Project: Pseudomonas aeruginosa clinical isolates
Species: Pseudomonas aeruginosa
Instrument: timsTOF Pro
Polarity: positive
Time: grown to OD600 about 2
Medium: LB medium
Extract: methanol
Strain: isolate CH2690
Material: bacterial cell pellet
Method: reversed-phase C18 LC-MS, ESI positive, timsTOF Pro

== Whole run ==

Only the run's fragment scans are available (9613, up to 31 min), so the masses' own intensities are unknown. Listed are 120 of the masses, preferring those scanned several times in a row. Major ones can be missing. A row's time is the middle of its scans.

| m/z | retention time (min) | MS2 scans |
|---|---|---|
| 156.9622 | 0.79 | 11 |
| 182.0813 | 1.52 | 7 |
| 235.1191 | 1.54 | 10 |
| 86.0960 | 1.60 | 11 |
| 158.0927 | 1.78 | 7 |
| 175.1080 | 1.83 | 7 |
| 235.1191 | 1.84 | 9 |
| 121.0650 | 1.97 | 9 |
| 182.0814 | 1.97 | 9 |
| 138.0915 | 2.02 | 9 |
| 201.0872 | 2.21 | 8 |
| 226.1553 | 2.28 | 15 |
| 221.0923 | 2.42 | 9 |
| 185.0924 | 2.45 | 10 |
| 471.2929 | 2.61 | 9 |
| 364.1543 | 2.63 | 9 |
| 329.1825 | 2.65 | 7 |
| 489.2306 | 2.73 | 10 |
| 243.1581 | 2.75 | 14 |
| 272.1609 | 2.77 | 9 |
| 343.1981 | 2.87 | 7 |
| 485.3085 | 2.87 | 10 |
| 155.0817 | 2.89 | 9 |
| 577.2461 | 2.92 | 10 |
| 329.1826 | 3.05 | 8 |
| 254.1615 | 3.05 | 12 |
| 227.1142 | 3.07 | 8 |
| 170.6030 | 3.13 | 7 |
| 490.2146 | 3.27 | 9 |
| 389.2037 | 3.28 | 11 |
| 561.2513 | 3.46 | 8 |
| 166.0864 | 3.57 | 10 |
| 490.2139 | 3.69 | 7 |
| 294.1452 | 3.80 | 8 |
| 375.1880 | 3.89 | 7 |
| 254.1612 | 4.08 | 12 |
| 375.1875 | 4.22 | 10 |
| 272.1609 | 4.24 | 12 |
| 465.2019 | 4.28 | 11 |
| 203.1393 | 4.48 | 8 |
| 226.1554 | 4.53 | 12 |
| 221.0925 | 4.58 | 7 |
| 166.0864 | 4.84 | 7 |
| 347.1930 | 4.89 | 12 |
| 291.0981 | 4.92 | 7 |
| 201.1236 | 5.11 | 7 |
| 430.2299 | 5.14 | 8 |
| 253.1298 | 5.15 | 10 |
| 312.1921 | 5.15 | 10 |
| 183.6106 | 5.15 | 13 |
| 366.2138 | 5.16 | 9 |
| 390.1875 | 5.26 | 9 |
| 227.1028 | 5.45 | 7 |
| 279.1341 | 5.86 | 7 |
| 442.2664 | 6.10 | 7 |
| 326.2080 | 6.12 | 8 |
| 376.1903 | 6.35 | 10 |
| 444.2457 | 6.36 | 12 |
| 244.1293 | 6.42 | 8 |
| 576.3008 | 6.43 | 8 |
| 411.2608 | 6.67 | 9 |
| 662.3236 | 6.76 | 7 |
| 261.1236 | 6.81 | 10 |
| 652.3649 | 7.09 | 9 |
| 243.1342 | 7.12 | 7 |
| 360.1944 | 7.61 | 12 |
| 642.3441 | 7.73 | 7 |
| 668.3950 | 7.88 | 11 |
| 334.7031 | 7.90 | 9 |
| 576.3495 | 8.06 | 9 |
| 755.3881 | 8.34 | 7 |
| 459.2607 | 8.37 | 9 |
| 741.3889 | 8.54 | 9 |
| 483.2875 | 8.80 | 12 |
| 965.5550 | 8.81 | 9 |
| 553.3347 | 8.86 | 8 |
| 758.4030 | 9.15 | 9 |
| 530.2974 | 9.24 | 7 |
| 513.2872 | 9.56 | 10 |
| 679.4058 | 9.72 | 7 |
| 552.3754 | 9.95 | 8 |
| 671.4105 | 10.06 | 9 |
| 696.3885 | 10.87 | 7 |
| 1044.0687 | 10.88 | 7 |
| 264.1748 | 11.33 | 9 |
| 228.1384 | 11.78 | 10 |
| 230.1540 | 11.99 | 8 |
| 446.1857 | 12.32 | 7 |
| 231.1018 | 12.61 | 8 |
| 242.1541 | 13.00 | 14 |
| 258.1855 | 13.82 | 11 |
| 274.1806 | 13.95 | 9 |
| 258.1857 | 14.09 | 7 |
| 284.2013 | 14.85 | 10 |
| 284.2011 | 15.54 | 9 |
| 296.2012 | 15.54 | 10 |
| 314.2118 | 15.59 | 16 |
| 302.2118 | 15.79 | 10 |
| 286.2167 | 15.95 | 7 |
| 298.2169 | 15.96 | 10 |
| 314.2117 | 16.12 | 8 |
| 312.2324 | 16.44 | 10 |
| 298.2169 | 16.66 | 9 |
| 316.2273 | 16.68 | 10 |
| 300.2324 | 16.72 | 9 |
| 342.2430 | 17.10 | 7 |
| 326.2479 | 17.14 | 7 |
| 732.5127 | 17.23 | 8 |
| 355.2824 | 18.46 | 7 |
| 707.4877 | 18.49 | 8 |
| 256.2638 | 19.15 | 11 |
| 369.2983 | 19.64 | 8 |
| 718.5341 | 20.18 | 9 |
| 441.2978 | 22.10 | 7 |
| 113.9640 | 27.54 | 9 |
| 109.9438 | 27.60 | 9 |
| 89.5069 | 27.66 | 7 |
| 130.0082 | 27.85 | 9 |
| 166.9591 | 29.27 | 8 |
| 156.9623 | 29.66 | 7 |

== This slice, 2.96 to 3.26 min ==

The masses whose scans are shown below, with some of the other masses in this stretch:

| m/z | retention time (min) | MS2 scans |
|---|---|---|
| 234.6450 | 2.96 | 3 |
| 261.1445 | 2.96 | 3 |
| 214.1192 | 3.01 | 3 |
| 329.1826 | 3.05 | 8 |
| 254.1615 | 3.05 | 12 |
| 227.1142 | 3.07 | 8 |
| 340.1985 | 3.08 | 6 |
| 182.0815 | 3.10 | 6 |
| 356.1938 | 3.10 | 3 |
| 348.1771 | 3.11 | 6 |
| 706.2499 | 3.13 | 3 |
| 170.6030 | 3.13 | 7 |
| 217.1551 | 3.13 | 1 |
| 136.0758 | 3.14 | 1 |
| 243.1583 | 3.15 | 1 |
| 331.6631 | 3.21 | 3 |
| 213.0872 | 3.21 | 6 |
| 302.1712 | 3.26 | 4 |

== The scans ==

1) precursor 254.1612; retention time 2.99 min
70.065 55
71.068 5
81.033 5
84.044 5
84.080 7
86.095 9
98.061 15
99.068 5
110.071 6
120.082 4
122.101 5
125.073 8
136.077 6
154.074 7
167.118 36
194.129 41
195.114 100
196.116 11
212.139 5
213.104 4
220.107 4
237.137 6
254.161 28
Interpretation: [M+H]+ of C11H19N5O2; a weak lead is Verpacamide A, NC(N)=NCCCC1NC(=O)C2CCCN2C1=O or something close to it.
Peak formulas, by exact mass: 254.161 C11H20N5O2+ (precursor); 212.139 C10H18N3O2+ (loss of CH2N2); 195.114 C10H15N2O2+ (loss of CH5N3); 194.129 C10H16N3O+ (loss of CH4N2O); 167.118 C9H15N2O+ (loss of C2H5N3O); 136.077 C8H10NO+ (loss of C3H10N4O); 110.071 C5H8N3+ (loss of C6H12N2O2); 98.061 C5H8NO+ (loss of C6H12N4O); 84.044 C4H6NO+ (loss of C7H14N4O); 81.033 C5H5O+ (loss of C6H15N5O); 70.065 C4H8N+ (loss of C7H12N4O2)

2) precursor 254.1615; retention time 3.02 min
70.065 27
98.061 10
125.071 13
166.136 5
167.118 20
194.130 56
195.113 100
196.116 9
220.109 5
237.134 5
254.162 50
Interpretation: The ion is C11H20N5O2+. Class: Carboxylic acids and derivatives.
Peak formulas, by exact mass: 254.162 C11H20N5O2+ (precursor); 237.134 C11H17N4O2+ (loss of NH3); 195.113 C10H15N2O2+ (loss of CH5N3); 194.130 C10H16N3O+ (loss of CH4N2O); 167.118 C9H15N2O+ (loss of C2H5N3O); 125.071 C6H9N2O+ (loss of C5H11N3O); 98.061 C5H8NO+ (loss of C6H12N4O); 70.065 C4H8N+ (loss of C7H12N4O2)

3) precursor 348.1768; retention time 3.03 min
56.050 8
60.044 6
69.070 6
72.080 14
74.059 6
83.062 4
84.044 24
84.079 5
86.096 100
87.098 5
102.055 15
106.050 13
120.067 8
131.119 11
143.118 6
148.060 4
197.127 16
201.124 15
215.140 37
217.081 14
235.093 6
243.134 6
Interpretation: Likely formula C14H25N3O7 ([M+H]+, ion C14H26N3O7+).
Ranked candidates for C14H25N3O7 [M+H]+: Glu-Leu-Ser, CC(C)CC(NC(=O)C(N)CCC(=O)O)C(=O)NC(CO)C(=O)O: 4%; Leu-Glu-Ser, CC(C)CC(N)C(=O)NC(CCC(=O)O)C(=O)NC(CO)C(=O)O: 4%; Ile-Glu-Ser, CCC(C)C(N)C(=O)NC(CCC(=O)O)C(=O)NC(CO)C(=O)O: 4%; not listed: 88%
Peak formulas, by exact mass: 243.134 C11H19N2O4+ (loss of C3H7NO3); 235.093 C8H15N2O6+ (loss of C6H11NO); 215.140 C10H19N2O3+ (loss of C4H7NO4); 201.124 C9H17N2O3+ (loss of C5H9NO4); 148.060 C5H10NO4+; 143.118 C7H15N2O+; 106.050 C3H8NO3+; 102.055 C4H8NO2+; 86.096 C5H12N+; 84.044 C4H6NO+; 74.059 C3H8NO+; 72.080 C4H10N+; 69.070 C5H9+; 60.044 C2H6NO+; 56.050 C3H6N+

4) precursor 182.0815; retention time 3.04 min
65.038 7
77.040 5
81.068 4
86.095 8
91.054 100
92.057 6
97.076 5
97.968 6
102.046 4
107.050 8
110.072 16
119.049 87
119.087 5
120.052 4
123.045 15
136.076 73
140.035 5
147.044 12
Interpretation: C9H11NO3, [M+H]+: Tyrosine or an isomer (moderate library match). NC(Cc1ccc(O)cc1)C(=O)O The isomer 3-Hydroxyphenylalanine (NC(Cc1cccc(O)c1)C(=O)O) fits about as well.
Peak formulas, by exact mass: 147.044 C9H7O2+ (loss of H2O + NH3); 136.076 C8H10NO+ (loss of CH2O2); 123.045 C7H7O2+ (loss of C2H5NO); 119.049 C8H7O+ (loss of CH5NO2); 107.050 C7H7O+ (loss of C2H5NO2); 91.054 C7H7+ (loss of C2H5NO3); 65.038 C5H5+ (loss of C4H7NO3)

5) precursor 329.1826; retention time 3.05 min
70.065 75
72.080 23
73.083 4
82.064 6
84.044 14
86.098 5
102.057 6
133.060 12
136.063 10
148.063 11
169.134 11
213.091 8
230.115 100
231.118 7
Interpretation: Likely formula C14H24N4O5 ([M+H]+, ion C14H25N4O5+).
Ranked candidates for C14H24N4O5 [M+H]+: Val-Pro-Asn, CC(C)C(N)C(=O)N1CCCC1C(=O)NC(CC(N)=O)C(=O)O: 59%; not listed: 41%
Peak formulas, by exact mass: 169.134 C9H17N2O+ (loss of C5H8N2O4); 148.063 C8H8N2O+•; 84.044 C4H6NO+; 82.064 C5H8N+; 72.080 C4H10N+; 70.065 C4H8N+

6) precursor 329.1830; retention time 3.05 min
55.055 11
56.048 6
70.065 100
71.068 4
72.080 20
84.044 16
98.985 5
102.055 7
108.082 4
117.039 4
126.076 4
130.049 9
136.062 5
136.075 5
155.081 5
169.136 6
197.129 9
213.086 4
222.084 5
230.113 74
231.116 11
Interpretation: Likely formula C14H24N4O5 ([M+H]+, ion C14H25N4O5+).
Ranked candidates for C14H24N4O5 [M+H]+: Val-Pro-Asn, CC(C)C(N)C(=O)N1CCCC1C(=O)NC(CC(N)=O)C(=O)O: 59%; not listed: 41%
Peak formulas, by exact mass: 230.113 C9H16N3O4+ (loss of C5H9NO); 197.129 C10H17N2O2+ (loss of C4H8N2O3); 155.081 C7H11N2O2+ (loss of C7H14N2O3); 136.075 C8H10NO+ (loss of C6H15N3O4); 102.055 C4H8NO2+; 72.080 C4H10N+; 70.065 C4H8N+; 55.055 C4H7+

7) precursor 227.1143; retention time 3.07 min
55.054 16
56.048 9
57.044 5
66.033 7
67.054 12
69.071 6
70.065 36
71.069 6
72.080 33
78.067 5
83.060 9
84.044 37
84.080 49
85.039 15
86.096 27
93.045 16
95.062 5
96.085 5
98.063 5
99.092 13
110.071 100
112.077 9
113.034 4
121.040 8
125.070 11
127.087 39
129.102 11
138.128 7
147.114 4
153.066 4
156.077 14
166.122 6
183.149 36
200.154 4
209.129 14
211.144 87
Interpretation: Likely formula C9H14N4O3 ([M+H]+, ion C9H15N4O3+).
Peak formulas, by exact mass: 156.077 C6H10N3O2+ (loss of C3H5NO); 153.066 C7H9N2O2+ (loss of C2H6N2O); 129.102 C6H13N2O+ (loss of C3H2N2O2); 127.087 C6H11N2O+ (loss of C3H4N2O2); 125.070 C6H9N2O+ (loss of C3H6N2O2); 121.040 C6H5N2O+ (loss of C3H10N2O2); 113.034 C4H5N2O2+ (loss of C5H10N2O); 110.071 C5H8N3+ (loss of C4H7NO3); 99.092 C5H11N2+ (loss of C4H4N2O3); 93.045 C5H5N2+ (loss of C4H10N2O3); 86.096 C5H12N+ (loss of C4H3N3O3); 85.039 C3H5N2O+ (loss of C6H10N2O2); 84.080 C5H10N+ (loss of C4H5N3O3); 84.044 C4H6NO+ (loss of C5H9N3O2); 83.060 C4H7N2+ (loss of C5H8N2O3); 72.080 C4H10N+ (loss of C5H5N3O3); 70.065 C4H8N+ (loss of C5H7N3O3); 69.071 C5H9+ (loss of C4H6N4O3); 67.054 C5H7+ (loss of C4H8N4O3); 57.044 C2H5N2+ (loss of C7H10N2O3); 55.054 C4H7+ (loss of C5H8N4O3)

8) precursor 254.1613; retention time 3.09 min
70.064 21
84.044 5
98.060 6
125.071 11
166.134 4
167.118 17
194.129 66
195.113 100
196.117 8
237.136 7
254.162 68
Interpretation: The ion is C11H20N5O2+.
Peak formulas, by exact mass: 254.162 C11H20N5O2+ (precursor); 195.113 C10H15N2O2+ (loss of CH5N3); 194.129 C10H16N3O+ (loss of CH4N2O); 167.118 C9H15N2O+ (loss of C2H5N3O); 166.134 C9H16N3+ (loss of C2H4N2O2); 125.071 C6H9N2O+ (loss of C5H11N3O); 98.060 C5H8NO+ (loss of C6H12N4O); 84.044 C4H6NO+ (loss of C7H14N4O); 70.064 C4H8N+ (loss of C7H12N4O2)

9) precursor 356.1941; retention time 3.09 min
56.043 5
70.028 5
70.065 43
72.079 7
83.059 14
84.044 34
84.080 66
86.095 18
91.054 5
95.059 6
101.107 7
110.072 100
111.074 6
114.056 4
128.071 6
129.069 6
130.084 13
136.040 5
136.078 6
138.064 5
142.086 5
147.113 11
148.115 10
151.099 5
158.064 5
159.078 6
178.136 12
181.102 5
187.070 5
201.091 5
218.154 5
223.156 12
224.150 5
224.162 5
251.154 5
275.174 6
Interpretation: Likely formula C15H25N5O5 ([M+H]+, ion C15H26N5O5+).
Peak formulas, by exact mass: 224.150 C10H18N5O+ (loss of C5H8O4); 223.156 C11H19N4O+ (loss of C4H7NO4); 178.136 C12H18O+•; 147.113 C6H15N2O2+; 142.086 C7H12NO2+; 136.040 C7H6NO2+; 129.069 C10H9+; 128.071 C6H10NO2+; 114.056 C5H8NO2+; 110.072 C5H8N3+; 101.107 C5H13N2+; 91.054 C7H7+; 84.080 C5H10N+; 84.044 C4H6NO+; 70.065 C4H8N+; 70.028 C3H4NO+

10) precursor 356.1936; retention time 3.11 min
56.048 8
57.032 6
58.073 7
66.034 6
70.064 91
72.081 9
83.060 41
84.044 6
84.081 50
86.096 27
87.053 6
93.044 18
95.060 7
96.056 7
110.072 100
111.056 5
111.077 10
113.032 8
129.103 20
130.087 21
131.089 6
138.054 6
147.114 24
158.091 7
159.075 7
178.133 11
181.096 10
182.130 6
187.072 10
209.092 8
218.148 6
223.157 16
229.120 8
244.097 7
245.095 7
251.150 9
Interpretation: [M+H]+ of C15H25N5O5; a weak lead is CC(C)CC(NC(=O)C(N)CO)C(=O)NC(Cc1cnc[nH]1)C(=O)O or something close to it.
Peak formulas, by exact mass: 251.150 C12H19N4O2+ (loss of C3H7NO3); 223.157 C13H21NO2+•; 209.092 C10H13N2O3+ (loss of C5H13N3O2); 187.072 C7H11N2O4+ (loss of C8H15N3O); 182.130 C9H16N3O+ (loss of C6H10N2O4); 181.096 C7H11N5O+•; 147.114 C6H15N2O2+; 130.087 C6H12NO2+; 129.103 C6H13N2O+; 111.056 C5H7N2O+; 110.072 C5H8N3+; 96.056 C4H6N3+; 95.060 C5H7N2+; 93.044 C5H5N2+; 86.096 C5H12N+; 84.081 C5H10N+; 84.044 C4H6NO+; 83.060 C4H7N2+; 72.081 C4H10N+; 70.064 C4H8N+; 66.034 C4H4N+

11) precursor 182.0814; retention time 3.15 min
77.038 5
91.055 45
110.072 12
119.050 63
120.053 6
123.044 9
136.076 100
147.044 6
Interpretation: Formula C9H11NO3, ion [M+H]+. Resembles Tyrosine (NC(Cc1ccc(O)cc1)C(=O)O) but not peak for peak; possibly an isomer. Alternative with the same formula: 3-Hydroxyphenylalanine (NC(Cc1cccc(O)c1)C(=O)O).
Peak formulas, by exact mass: 147.044 C9H7O2+ (loss of H2O + NH3); 136.076 C8H10NO+ (loss of CH2O2); 123.044 C7H7O2+ (loss of C2H5NO); 119.050 C8H7O+ (loss of CH5NO2); 91.055 C7H7+ (loss of C2H5NO3); 77.038 C6H5+ (loss of C3H7NO3)

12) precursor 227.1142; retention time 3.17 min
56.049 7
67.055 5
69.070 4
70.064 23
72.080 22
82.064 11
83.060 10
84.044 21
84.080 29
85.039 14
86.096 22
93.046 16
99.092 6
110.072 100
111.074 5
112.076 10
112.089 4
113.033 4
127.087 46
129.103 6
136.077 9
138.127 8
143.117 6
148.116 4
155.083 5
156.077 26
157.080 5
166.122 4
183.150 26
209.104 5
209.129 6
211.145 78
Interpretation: Likely formula C9H14N4O3 ([M+H]+, ion C9H15N4O3+).
Peak formulas, by exact mass: 209.104 C9H13N4O2+ (loss of H2O); 156.077 C6H10N3O2+ (loss of C3H5NO); 143.117 C7H15N2O+ (loss of C2N2O2); 136.077 C8H10NO+ (loss of CH5N3O2); 129.103 C6H13N2O+ (loss of C3H2N2O2); 127.087 C6H11N2O+ (loss of C3H4N2O2); 110.072 C5H8N3+ (loss of C4H7NO3); 99.092 C5H11N2+ (loss of C4H4N2O3); 86.096 C5H12N+ (loss of C4H3N3O3); 85.039 C3H5N2O+ (loss of C6H10N2O2); 84.080 C5H10N+ (loss of C4H5N3O3); 84.044 C4H6NO+ (loss of C5H9N3O2); 83.060 C4H7N2+ (loss of C5H8N2O3); 72.080 C4H10N+ (loss of C5H5N3O3); 70.064 C4H8N+ (loss of C5H7N3O3); 69.070 C5H9+ (loss of C4H6N4O3); 56.049 C3H6N+ (loss of C6H9N3O3)

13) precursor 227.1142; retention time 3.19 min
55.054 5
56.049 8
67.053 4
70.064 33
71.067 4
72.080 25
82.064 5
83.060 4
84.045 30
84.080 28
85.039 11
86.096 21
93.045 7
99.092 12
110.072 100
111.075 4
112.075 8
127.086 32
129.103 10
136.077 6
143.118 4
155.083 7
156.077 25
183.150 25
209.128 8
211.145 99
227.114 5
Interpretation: Likely formula C9H14N4O3 ([M+H]+, ion C9H15N4O3+).
Peak formulas, by exact mass: 227.114 C9H15N4O3+ (precursor); 156.077 C6H10N3O2+ (loss of C3H5NO); 155.083 C7H11N2O2+ (loss of C2H4N2O); 143.118 C7H15N2O+ (loss of C2N2O2); 129.103 C6H13N2O+ (loss of C3H2N2O2); 127.086 C6H11N2O+ (loss of C3H4N2O2); 110.072 C5H8N3+ (loss of C4H7NO3); 99.092 C5H11N2+ (loss of C4H4N2O3); 93.045 C5H5N2+ (loss of C4H10N2O3); 86.096 C5H12N+ (loss of C4H3N3O3); 85.039 C3H5N2O+ (loss of C6H10N2O2); 84.080 C5H10N+ (loss of C4H5N3O3); 84.045 C4H6NO+ (loss of C5H9N3O2); 83.060 C4H7N2+ (loss of C5H8N2O3); 82.064 C5H8N+ (loss of C4H7N3O3); 72.080 C4H10N+ (loss of C5H5N3O3); 70.064 C4H8N+ (loss of C5H7N3O3); 67.053 C5H7+ (loss of C4H8N4O3); 56.049 C3H6N+ (loss of C6H9N3O3); 55.054 C4H7+ (loss of C5H8N4O3)

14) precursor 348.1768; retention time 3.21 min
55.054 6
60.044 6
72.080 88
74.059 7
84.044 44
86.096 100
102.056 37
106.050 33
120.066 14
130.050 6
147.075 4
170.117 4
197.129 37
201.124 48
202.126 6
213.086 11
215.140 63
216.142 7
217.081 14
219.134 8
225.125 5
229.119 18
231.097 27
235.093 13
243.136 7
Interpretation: Likely formula C14H25N3O7 ([M+H]+, ion C14H26N3O7+).
Peak formulas, by exact mass: 235.093 C8H15N2O6+ (loss of C6H11NO); 231.097 C9H15N2O5+ (loss of C5H11NO2); 229.119 C10H17N2O4+ (loss of C4H9NO3); 219.134 C9H19N2O4+ (loss of C5H7NO3); 217.081 C8H13N2O5+ (loss of C6H13NO2); 215.140 C10H19N2O3+ (loss of C4H7NO4); 213.086 C9H13N2O4+ (loss of C5H13NO3); 201.124 C9H17N2O3+ (loss of C5H9NO4); 197.129 C10H17N2O2+ (loss of C4H9NO5); 170.117 C9H16NO2+ (loss of C5H10N2O5); 130.050 C5H8NO3+; 120.066 C4H10NO3+; 106.050 C3H8NO3+; 102.056 C4H8NO2+; 86.096 C5H12N+; 84.044 C4H6NO+; 74.059 C3H8NO+; 72.080 C4H10N+; 60.044 C2H6NO+; 55.054 C4H7+

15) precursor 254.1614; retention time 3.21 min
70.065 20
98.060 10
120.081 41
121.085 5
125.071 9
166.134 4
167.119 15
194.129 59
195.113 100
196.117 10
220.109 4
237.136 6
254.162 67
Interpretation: The ion is C11H20N5O2+.
Peak formulas, by exact mass: 254.162 C11H20N5O2+ (precursor); 237.136 C11H17N4O2+ (loss of NH3); 195.113 C10H15N2O2+ (loss of CH5N3); 194.129 C10H16N3O+ (loss of CH4N2O); 167.119 C9H15N2O+ (loss of C2H5N3O); 166.134 C9H16N3+ (loss of C2H4N2O2); 125.071 C6H9N2O+ (loss of C5H11N3O); 120.081 C8H10N+ (loss of C3H10N4O2); 98.060 C5H8NO+ (loss of C6H12N4O); 70.065 C4H8N+ (loss of C7H12N4O2)

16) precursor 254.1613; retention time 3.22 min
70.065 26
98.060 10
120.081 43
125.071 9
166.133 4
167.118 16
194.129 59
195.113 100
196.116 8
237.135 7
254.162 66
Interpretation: The ion is C11H20N5O2+.
Peak formulas, by exact mass: 254.162 C11H20N5O2+ (precursor); 237.135 C11H17N4O2+ (loss of NH3); 195.113 C10H15N2O2+ (loss of CH5N3); 194.129 C10H16N3O+ (loss of CH4N2O); 167.118 C9H15N2O+ (loss of C2H5N3O); 166.133 C9H16N3+ (loss of C2H4N2O2); 125.071 C6H9N2O+ (loss of C5H11N3O); 120.081 C8H10N+ (loss of C3H10N4O2); 98.060 C5H8NO+ (loss of C6H12N4O); 70.065 C4H8N+ (loss of C7H12N4O2)

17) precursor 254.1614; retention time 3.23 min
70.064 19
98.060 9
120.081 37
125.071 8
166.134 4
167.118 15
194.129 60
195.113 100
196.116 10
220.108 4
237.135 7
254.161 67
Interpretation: The ion is C11H20N5O2+. Class: Carboxylic acids and derivatives.
Peak formulas, by exact mass: 254.161 C11H20N5O2+ (precursor); 237.135 C11H17N4O2+ (loss of NH3); 195.113 C10H15N2O2+ (loss of CH5N3); 194.129 C10H16N3O+ (loss of CH4N2O); 167.118 C9H15N2O+ (loss of C2H5N3O); 166.134 C9H16N3+ (loss of C2H4N2O2); 125.071 C6H9N2O+ (loss of C5H11N3O); 120.081 C8H10N+ (loss of C3H10N4O2); 98.060 C5H8NO+ (loss of C6H12N4O); 70.064 C4H8N+ (loss of C7H12N4O2)

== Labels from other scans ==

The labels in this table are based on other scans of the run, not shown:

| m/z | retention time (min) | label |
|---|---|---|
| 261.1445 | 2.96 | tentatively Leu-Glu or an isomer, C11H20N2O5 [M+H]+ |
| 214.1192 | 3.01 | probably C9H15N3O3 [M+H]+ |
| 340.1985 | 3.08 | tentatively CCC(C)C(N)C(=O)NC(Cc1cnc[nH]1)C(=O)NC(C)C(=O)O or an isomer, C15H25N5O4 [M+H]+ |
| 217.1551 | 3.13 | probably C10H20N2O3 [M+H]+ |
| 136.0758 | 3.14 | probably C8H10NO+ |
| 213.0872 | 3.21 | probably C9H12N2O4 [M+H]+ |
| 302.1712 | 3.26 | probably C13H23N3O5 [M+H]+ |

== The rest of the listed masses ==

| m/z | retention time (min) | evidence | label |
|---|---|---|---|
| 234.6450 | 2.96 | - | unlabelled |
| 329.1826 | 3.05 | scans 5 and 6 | probably C14H24N4O5 [M+H]+ |
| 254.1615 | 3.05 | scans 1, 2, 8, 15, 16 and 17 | tentatively Verpacamide A or an isomer, C11H19N5O2 [M+H]+ |
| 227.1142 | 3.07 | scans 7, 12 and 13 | probably C9H14N4O3 [M+H]+ |
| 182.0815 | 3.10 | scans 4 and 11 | tentatively Tyrosine or an isomer, C9H11NO3 [M+H]+ |
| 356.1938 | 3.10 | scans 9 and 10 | tentatively CC(C)CC(NC(=O)C(N)CO)C(=O)NC(Cc1cnc[nH]1)C(=O)O or an isomer, C15H25N5O5 [M+H]+ |
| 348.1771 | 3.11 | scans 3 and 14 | probably C14H25N3O7 [M+H]+ |
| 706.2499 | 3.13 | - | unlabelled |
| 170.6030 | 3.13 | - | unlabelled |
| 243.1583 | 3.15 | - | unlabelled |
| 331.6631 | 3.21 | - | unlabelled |